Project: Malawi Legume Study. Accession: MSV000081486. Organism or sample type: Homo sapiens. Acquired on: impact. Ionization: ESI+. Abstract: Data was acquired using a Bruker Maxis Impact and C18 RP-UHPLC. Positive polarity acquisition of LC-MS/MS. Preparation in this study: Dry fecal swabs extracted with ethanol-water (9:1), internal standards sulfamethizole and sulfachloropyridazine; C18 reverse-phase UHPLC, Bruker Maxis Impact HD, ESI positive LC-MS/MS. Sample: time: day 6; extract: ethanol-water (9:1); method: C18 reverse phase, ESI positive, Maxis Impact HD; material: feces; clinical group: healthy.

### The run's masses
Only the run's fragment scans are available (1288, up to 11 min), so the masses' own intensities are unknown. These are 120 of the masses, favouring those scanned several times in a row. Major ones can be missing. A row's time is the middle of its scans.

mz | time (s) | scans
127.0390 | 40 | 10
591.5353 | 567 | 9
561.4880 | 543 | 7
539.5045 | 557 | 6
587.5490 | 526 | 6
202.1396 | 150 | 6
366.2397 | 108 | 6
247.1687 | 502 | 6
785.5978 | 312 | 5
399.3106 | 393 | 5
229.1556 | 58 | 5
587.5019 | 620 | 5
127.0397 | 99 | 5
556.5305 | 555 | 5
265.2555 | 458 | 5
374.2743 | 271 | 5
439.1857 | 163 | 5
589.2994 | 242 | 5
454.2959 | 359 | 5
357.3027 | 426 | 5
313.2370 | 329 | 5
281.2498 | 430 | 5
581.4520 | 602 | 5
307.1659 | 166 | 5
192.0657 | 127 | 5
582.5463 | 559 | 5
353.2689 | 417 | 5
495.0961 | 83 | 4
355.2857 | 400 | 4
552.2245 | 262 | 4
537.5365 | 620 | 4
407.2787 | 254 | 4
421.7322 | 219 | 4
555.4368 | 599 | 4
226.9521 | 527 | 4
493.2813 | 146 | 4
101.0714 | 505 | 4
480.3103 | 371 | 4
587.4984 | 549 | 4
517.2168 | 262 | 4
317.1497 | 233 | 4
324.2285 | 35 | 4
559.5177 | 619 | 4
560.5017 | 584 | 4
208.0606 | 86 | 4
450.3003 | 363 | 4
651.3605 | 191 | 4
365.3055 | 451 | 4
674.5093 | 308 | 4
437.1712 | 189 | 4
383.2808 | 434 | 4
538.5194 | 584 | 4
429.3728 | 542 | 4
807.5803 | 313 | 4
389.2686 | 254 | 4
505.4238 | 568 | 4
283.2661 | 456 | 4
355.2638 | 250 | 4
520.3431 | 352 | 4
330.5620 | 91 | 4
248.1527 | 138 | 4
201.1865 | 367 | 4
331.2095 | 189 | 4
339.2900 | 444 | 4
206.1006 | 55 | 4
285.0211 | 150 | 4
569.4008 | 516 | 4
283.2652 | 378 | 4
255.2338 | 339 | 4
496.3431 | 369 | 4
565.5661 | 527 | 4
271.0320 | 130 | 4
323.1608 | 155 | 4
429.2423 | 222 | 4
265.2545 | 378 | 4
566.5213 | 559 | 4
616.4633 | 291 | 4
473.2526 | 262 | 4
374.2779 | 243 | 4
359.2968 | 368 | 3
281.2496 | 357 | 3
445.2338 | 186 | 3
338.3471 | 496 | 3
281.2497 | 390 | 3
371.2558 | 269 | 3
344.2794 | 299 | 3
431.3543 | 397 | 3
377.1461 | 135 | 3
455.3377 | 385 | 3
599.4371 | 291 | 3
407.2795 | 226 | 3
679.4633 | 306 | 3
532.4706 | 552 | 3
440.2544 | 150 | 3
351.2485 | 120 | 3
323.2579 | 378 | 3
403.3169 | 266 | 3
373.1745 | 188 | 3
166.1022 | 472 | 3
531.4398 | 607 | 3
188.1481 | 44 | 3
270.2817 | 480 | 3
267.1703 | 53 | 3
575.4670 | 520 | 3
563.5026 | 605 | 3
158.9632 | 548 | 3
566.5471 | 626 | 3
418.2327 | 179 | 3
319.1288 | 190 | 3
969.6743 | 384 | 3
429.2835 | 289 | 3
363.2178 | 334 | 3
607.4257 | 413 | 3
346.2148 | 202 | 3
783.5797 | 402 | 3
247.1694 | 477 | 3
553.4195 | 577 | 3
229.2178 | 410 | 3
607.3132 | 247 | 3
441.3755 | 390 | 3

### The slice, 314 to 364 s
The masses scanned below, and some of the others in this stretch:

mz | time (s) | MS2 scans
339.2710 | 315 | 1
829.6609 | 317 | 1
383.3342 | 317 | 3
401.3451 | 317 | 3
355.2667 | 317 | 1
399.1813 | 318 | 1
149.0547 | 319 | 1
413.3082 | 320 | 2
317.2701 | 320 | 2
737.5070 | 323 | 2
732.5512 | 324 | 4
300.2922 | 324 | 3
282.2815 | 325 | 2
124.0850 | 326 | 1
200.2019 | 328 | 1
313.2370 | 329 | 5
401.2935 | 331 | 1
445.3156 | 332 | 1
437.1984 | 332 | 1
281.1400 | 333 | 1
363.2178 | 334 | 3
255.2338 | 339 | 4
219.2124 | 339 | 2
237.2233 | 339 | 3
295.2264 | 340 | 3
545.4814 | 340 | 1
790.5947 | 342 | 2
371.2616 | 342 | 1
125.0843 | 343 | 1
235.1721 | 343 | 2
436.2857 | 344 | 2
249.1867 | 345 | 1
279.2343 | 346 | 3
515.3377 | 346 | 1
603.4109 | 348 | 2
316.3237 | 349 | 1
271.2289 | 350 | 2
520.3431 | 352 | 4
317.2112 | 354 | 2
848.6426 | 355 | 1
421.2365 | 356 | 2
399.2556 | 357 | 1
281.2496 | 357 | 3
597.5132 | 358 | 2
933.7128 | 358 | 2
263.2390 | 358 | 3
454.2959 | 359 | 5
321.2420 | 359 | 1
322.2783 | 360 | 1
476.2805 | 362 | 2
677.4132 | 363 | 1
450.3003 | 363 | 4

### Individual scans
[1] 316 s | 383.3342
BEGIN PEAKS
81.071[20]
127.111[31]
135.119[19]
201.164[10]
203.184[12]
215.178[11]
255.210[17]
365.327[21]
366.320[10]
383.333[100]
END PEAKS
Tentative composition C27H43O+. Class: Steroids and steroid derivatives.
Peak formulas, by exact mass: 383.333 precursor; 365.327 C27H41+ (loss of H2O); 255.210 C19H27+; 215.178 C16H23+; 201.164 C15H21+; 135.119 C10H15+; 127.111 C8H15O+; 81.071 C6H9+

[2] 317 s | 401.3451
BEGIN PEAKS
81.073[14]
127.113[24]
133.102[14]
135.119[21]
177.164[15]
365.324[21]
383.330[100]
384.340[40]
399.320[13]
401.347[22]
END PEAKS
Tentative composition C27H45O2+.
Peak formulas, by exact mass: 401.347 precursor; 383.330 C27H43O+ (loss of H2O); 365.324 C27H41+ (loss of 2 H2O); 177.164 C13H21+; 135.119 C10H15+; 133.102 C10H13+; 127.113 C8H15O+

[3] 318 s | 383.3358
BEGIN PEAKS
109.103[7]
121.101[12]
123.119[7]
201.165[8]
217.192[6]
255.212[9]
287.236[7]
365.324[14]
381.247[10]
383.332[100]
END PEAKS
Ion formula C27H43O+; adduct and structure open. This scan alone may not settle the call.
Possible structures (probability): 7-dehydrodesmosterol, CC(C)=CCCC(C)C1CCC2C3=CC=C4CC(O)CCC4(C)C3CCC21C as [M+H]+, p=0.14; 24-oxocholesterol (LMST01010133), CC(C)C(=O)CCC(C)C1CCC2C3CC=C4CC(O)CCC4(C)C3CCC12C as [M+H-H2O]+, p=0.05; C=C(C)CC=CC(C)C1CCC2C3CC=C4CC(O)CCC4(C)C3CCC12C as [M+H]+, p=0.04; CC(C)C(=O)CCC(C)C1CCC2C3CC=C4C=CCCC4(C)C3CCC12C as [M+H]+, p=0.03; something else, p=0.74
Peak formulas, by exact mass: 383.332 precursor; 365.324 C27H41+ (loss of H2O); 287.236 C20H31O+ (loss of C7H12); 255.212 C19H27+; 201.165 C15H21+; 123.119 C9H15+; 121.101 C9H13+; 109.103 C8H13+

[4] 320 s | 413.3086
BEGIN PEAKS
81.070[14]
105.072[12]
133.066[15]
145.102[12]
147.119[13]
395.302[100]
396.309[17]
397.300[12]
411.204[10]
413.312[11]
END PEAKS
Ion formula C27H41O3+; adduct and structure open. This scan alone may not settle the call.

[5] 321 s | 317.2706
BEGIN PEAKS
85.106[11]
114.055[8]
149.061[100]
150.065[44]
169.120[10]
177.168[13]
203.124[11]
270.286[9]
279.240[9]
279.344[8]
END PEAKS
Tentative composition C18H37O4+. This scan alone may not settle the call.

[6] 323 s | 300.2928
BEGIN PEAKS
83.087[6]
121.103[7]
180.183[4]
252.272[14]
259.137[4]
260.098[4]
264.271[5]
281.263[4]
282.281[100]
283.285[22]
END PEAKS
Tentative composition C18H38NO2+.
Peak formulas, by exact mass: 282.281 C18H36NO+ (loss of H2O); 264.271 C18H34N+ (loss of 2 H2O); 252.272 C17H34N+ (loss of CH4O2); 121.103 C9H13+; 83.087 C6H11+

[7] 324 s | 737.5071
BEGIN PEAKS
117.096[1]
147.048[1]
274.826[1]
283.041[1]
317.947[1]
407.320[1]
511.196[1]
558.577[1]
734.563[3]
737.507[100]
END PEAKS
Ion formula C36H74NaO13+; adduct and structure open. Another ion of the same compound would help confirm this.

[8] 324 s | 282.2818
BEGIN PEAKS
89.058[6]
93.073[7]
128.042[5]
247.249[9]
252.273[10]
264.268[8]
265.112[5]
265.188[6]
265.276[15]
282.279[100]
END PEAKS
Tentative composition C18H36NO+.

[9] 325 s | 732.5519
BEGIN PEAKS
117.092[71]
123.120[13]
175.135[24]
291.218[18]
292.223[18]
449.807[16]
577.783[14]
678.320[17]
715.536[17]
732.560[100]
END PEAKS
Tentative composition C36H78NO13+. This scan alone may not settle the call.

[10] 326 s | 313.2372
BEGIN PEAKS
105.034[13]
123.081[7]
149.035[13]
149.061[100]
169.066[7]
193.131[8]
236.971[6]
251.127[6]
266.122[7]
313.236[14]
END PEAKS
Tentative composition C18H33O4+. This scan alone may not settle the call.
Peak formulas, by exact mass: 313.236 precursor; 149.061 C9H9O2+; 123.081 C8H11O+; 105.034 C7H5O+

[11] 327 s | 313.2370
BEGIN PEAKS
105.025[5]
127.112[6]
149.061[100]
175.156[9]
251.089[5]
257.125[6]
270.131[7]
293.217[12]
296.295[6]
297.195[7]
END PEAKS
Tentative composition C18H33O4+. This scan alone may not settle the call.
Peak formulas, by exact mass: 149.061 C9H9O2+; 127.112 C8H15O+

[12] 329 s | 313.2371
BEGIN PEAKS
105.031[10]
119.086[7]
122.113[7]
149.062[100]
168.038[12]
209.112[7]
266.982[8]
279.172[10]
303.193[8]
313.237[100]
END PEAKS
Tentative composition C18H33O4+. This scan alone may not settle the call.
Peak formulas, by exact mass: 313.237 precursor; 149.062 C9H9O2+; 119.086 C9H11+

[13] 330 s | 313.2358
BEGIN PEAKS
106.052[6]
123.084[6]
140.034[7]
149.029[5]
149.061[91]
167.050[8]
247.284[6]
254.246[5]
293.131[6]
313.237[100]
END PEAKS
Tentative composition C18H33O4+. This scan alone may not settle the call.
Peak formulas, by exact mass: 313.237 precursor; 149.061 C9H9O2+

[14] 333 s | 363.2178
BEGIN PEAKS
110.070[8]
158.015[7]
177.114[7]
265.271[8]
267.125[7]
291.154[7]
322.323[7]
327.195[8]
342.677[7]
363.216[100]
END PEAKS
Tentative composition C19H32NaO5+. Another ion of the same compound would help confirm this.

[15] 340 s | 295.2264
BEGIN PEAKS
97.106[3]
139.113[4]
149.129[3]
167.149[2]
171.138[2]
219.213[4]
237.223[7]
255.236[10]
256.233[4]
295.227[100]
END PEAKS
Tentative composition C18H31O3+. This scan alone may not settle the call.

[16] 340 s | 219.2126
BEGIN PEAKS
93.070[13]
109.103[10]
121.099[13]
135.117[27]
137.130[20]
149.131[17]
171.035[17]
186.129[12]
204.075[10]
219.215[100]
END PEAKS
Tentative composition C16H27+.

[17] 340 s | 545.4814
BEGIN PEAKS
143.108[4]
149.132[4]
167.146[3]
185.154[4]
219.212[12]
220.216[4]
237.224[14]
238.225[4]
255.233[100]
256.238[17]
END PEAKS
Ion formula C32H65O6+; adduct and structure open.
Peak formulas, by exact mass: 255.233 C16H31O2+; 237.224 C16H29O+; 219.212 C16H27+; 149.132 C11H17+

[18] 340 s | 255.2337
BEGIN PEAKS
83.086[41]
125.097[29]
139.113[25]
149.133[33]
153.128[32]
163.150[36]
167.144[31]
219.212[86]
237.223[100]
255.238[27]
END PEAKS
Ion formula C16H31O2+; adduct and structure open.
Peak formulas, by exact mass: 237.223 C16H29O+ (loss of H2O); 219.212 C16H27+ (loss of 2 H2O); 167.144 C11H19O+ (loss of C5H12O); 153.128 C10H17O+; 139.113 C9H15O+; 125.097 C8H13O+; 83.086 C6H11+

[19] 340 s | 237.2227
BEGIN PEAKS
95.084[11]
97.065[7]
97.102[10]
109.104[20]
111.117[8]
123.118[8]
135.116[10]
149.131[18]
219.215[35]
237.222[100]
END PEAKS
Ion formula C16H29O+; adduct and structure open.

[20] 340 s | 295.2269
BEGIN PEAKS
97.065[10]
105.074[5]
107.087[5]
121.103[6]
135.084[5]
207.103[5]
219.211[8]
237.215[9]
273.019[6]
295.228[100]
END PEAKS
Tentative composition C18H31O3+.

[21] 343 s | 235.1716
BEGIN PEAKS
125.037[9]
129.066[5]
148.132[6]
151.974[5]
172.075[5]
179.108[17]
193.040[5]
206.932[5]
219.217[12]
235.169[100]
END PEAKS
Tentative composition C15H23O2+. This scan alone may not settle the call.

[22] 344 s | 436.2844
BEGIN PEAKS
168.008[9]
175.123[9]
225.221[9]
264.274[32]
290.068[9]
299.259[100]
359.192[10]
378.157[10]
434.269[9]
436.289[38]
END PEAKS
Tentative composition C21H43NO6P+. Another ion of the same compound would help confirm this.
Peak formulas, by exact mass: 436.289 precursor; 299.259 C18H35O3+; 225.221 C15H29O+

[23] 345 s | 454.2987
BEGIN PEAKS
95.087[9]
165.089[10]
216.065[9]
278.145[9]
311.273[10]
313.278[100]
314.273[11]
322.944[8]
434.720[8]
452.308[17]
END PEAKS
Tentatively the lipid LPE 16:0 (C21H44NO7P, [M+H]+). This scan alone may not settle the call.
Peak formulas, by exact mass: 314.273 C18H36NO3+; 313.278 C19H37O3+; 95.087 C7H11+

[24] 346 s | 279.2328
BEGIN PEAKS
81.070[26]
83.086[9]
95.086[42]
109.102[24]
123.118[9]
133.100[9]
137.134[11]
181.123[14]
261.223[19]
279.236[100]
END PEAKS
Ion formula C18H31O2+; adduct and structure open.
Peak formulas, by exact mass: 279.236 precursor; 261.223 C18H29O+ (loss of H2O); 181.123 C11H17O2+ (loss of C7H14); 137.134 C10H17+; 123.118 C9H15+; 109.102 C8H13+; 95.086 C7H11+; 83.086 C6H11+; 81.070 C6H9+

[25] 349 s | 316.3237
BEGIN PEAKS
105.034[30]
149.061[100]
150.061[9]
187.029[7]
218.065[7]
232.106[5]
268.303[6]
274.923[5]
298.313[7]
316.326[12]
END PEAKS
Tentative composition C19H42NO2+. This scan alone may not settle the call.

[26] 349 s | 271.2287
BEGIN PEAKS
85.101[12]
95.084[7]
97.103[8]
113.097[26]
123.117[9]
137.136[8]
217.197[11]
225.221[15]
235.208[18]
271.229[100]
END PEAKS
Ion C16H31O3+, likely [M+H]+ of C16H30O3; structure open.
Possible structures for C16H30O3 [M+H]+ (probability): 10-keto palmitic acid, CCCCCCC(=O)CCCCCCCCC(=O)O, p=0.26; something else, p=0.74
Peak formulas, by exact mass: 271.229 precursor; 235.208 C16H27O+ (loss of 2 H2O); 225.221 C15H29O+ (loss of CH2O2); 217.197 C16H25+ (loss of 3 H2O); 123.117 C9H15+; 113.097 C7H13O+; 97.103 C7H13+; 85.101 C6H13+

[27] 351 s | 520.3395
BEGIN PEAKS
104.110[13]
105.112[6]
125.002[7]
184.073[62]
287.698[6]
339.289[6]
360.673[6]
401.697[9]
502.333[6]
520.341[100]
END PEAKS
Tentatively the lipid LPC 18:2 (C26H50NO7P, [M+H]+).
Peak formulas, by exact mass: 520.341 precursor; 502.333 C26H49NO6P+ (loss of H2O); 339.289 C21H39O3+; 184.073 C5H15NO4P+; 125.002 C2H6O4P+

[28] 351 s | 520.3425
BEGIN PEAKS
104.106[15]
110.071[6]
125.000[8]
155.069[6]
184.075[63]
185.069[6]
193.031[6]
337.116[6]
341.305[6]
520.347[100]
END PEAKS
Tentatively the lipid LPC 18:2 (C26H50NO7P, [M+H]+).
Peak formulas, by exact mass: 520.347 precursor; 341.305 C21H41O3+; 125.000 C2H6O4P+; 104.106 C5H14NO+

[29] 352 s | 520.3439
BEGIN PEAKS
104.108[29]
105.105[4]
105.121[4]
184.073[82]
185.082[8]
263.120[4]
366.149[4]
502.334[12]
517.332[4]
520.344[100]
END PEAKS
Tentatively the lipid LPC 18:2 (C26H50NO7P, [M+H]+).
Peak formulas, by exact mass: 520.344 precursor; 502.334 C26H49NO6P+ (loss of H2O); 185.082 C9H13O4+; 184.073 C5H15NO4P+; 104.108 C5H14NO+

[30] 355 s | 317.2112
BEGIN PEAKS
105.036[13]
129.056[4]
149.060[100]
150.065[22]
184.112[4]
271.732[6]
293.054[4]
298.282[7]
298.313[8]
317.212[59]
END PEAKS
Tentative composition C20H29O3+. This scan alone may not settle the call.
Possible structures for C20H28O3 [M+H]+ (probability): hydroxyretinoate, CC(C=CC1=C(C)C(O)CCC1(C)C)=CC=CC(C)=CC(=O)O, p=0.14; something else, p=0.86
Peak formulas, by exact mass: 317.212 precursor; 149.060 C9H9O2+

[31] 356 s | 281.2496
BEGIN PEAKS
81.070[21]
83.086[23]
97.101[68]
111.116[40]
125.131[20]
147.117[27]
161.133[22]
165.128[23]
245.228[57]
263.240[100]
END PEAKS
Ion C18H33O2+, likely [M+H]+ of C18H32O2; structure open.
Peak formulas, by exact mass: 263.240 C18H31O+ (loss of H2O); 245.228 C18H29+ (loss of 2 H2O); 165.128 C11H17O+; 147.117 C11H15+; 111.116 C8H15+; 97.101 C7H13+; 83.086 C6H11+; 81.070 C6H9+

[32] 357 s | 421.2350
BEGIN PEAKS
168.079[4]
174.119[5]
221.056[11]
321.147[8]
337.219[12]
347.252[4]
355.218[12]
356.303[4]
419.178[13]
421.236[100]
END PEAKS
Tentative composition C18H39NaO7P+.

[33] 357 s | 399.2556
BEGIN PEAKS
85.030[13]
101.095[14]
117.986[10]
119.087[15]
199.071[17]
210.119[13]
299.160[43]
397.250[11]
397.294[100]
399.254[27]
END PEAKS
Tentative composition C18H40O7P+. This scan alone may not settle the call.

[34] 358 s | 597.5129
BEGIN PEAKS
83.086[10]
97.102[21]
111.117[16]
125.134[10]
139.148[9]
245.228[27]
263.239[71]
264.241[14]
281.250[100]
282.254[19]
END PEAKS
Ion formula C36H69O6+; adduct and structure open.
Peak formulas, by exact mass: 281.250 C18H33O2+; 263.239 C18H31O+; 245.228 C18H29+; 139.148 C10H19+; 125.134 C9H17+; 111.117 C8H15+; 97.102 C7H13+; 83.086 C6H11+

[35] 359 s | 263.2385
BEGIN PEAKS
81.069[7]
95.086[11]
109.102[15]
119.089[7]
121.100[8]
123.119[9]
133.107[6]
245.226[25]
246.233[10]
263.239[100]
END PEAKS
Elutes with scan 31, and together they fit one molecule, C18H32O2, as [M+H]+ there and [M+H-H2O]+ here. The ion is then C18H31O+.
Peak formulas, by exact mass: 263.239 precursor; 245.226 C18H29+ (loss of H2O); 123.119 C9H15+; 121.100 C9H13+; 109.102 C8H13+; 95.086 C7H11+; 81.069 C6H9+

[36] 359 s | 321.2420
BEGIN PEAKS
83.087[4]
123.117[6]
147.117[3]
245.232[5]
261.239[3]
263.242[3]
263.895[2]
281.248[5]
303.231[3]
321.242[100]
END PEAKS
Tentative composition C20H33O3+.

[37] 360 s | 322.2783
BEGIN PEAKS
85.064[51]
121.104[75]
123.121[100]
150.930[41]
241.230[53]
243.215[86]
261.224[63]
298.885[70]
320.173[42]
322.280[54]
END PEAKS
Tentative composition C20H36NO2+. This scan alone may not settle the call.

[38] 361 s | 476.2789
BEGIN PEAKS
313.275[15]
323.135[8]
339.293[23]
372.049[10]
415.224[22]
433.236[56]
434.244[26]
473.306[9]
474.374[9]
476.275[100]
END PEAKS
This mass peaks at the same time as that of scan 23, and together they fit one molecule, C21H44NO7P, as [M+H]+ there and [M+Na]+ here. Tentatively the lipid LPE 16:0 (C21H44NO7P, [M+Na]+).
Peak formulas, by exact mass: 476.275 precursor; 433.236 C19H39NaO7P+ (loss of C2H5N); 415.224 C19H37NaO6P+ (loss of C2H7NO); 339.293 C19H40NaO3+; 313.275 C19H37O3+

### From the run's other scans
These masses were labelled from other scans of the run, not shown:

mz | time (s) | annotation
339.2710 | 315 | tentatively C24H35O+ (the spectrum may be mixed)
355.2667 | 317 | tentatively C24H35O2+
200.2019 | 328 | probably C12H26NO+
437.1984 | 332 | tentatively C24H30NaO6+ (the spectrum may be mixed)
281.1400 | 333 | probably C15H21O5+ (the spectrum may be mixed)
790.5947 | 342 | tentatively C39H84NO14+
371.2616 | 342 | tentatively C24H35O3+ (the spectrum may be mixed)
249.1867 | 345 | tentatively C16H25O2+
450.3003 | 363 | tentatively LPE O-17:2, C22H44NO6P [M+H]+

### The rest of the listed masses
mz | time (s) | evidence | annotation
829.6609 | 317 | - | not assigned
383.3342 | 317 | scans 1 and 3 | tentatively C27H43O+
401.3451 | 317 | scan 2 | tentatively C27H45O2+
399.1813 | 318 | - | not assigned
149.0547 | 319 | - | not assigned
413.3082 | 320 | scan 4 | probably C27H41O3+
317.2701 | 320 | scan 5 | tentatively C18H37O4+
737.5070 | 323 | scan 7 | probably C36H74NaO13+
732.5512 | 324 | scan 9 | tentatively C36H78NO13+
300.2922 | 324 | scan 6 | tentatively C18H38NO2+
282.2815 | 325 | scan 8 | tentatively C18H36NO+
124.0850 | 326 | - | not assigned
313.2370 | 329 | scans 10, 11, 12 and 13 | tentatively C18H33O4+
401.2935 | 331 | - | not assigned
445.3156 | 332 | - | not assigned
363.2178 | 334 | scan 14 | tentatively C19H32NaO5+
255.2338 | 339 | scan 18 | C16H31O2+
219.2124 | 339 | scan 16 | tentatively C16H27+
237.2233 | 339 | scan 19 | probably C16H29O+
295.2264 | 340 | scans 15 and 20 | tentatively C18H31O3+
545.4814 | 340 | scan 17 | C32H65O6+
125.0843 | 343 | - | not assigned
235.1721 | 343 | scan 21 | tentatively C15H23O2+
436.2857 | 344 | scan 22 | tentatively C21H43NO6P+
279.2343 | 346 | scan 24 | C18H31O2+
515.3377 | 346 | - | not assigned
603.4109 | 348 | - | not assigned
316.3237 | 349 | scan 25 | tentatively C19H42NO2+
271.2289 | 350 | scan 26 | probably C16H30O3 [M+H]+
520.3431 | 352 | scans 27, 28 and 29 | tentatively LPC 18:2, C26H50NO7P [M+H]+
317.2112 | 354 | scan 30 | tentatively C20H29O3+
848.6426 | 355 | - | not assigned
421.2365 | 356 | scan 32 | tentatively C18H39NaO7P+
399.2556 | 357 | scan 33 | tentatively C18H40O7P+
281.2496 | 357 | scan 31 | probably C18H32O2 [M+H]+
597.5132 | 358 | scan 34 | C36H69O6+
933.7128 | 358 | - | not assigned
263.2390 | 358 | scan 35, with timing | probably [M+H-H2O]+ of the molecule that gives 281.2496 (C18H32O2)
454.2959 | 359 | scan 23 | tentatively LPE 16:0, C21H44NO7P [M+H]+
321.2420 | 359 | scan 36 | tentatively C20H33O3+
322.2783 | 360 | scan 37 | tentatively C20H36NO2+
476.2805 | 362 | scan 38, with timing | probably [M+Na]+ of the molecule that gives 454.2959 (tentatively LPE 16:0)
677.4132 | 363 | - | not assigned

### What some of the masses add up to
- At 357 s, 2 masses probably come from one molecule, C18H32O2: 281.2496 [M+H]+ and 263.2390 [M+H-H2O]+.
- At 359 s, 2 masses probably come from one molecule, tentatively LPE 16:0 (C21H44NO7P): 454.2959 [M+H]+ and 476.2805 [M+Na]+.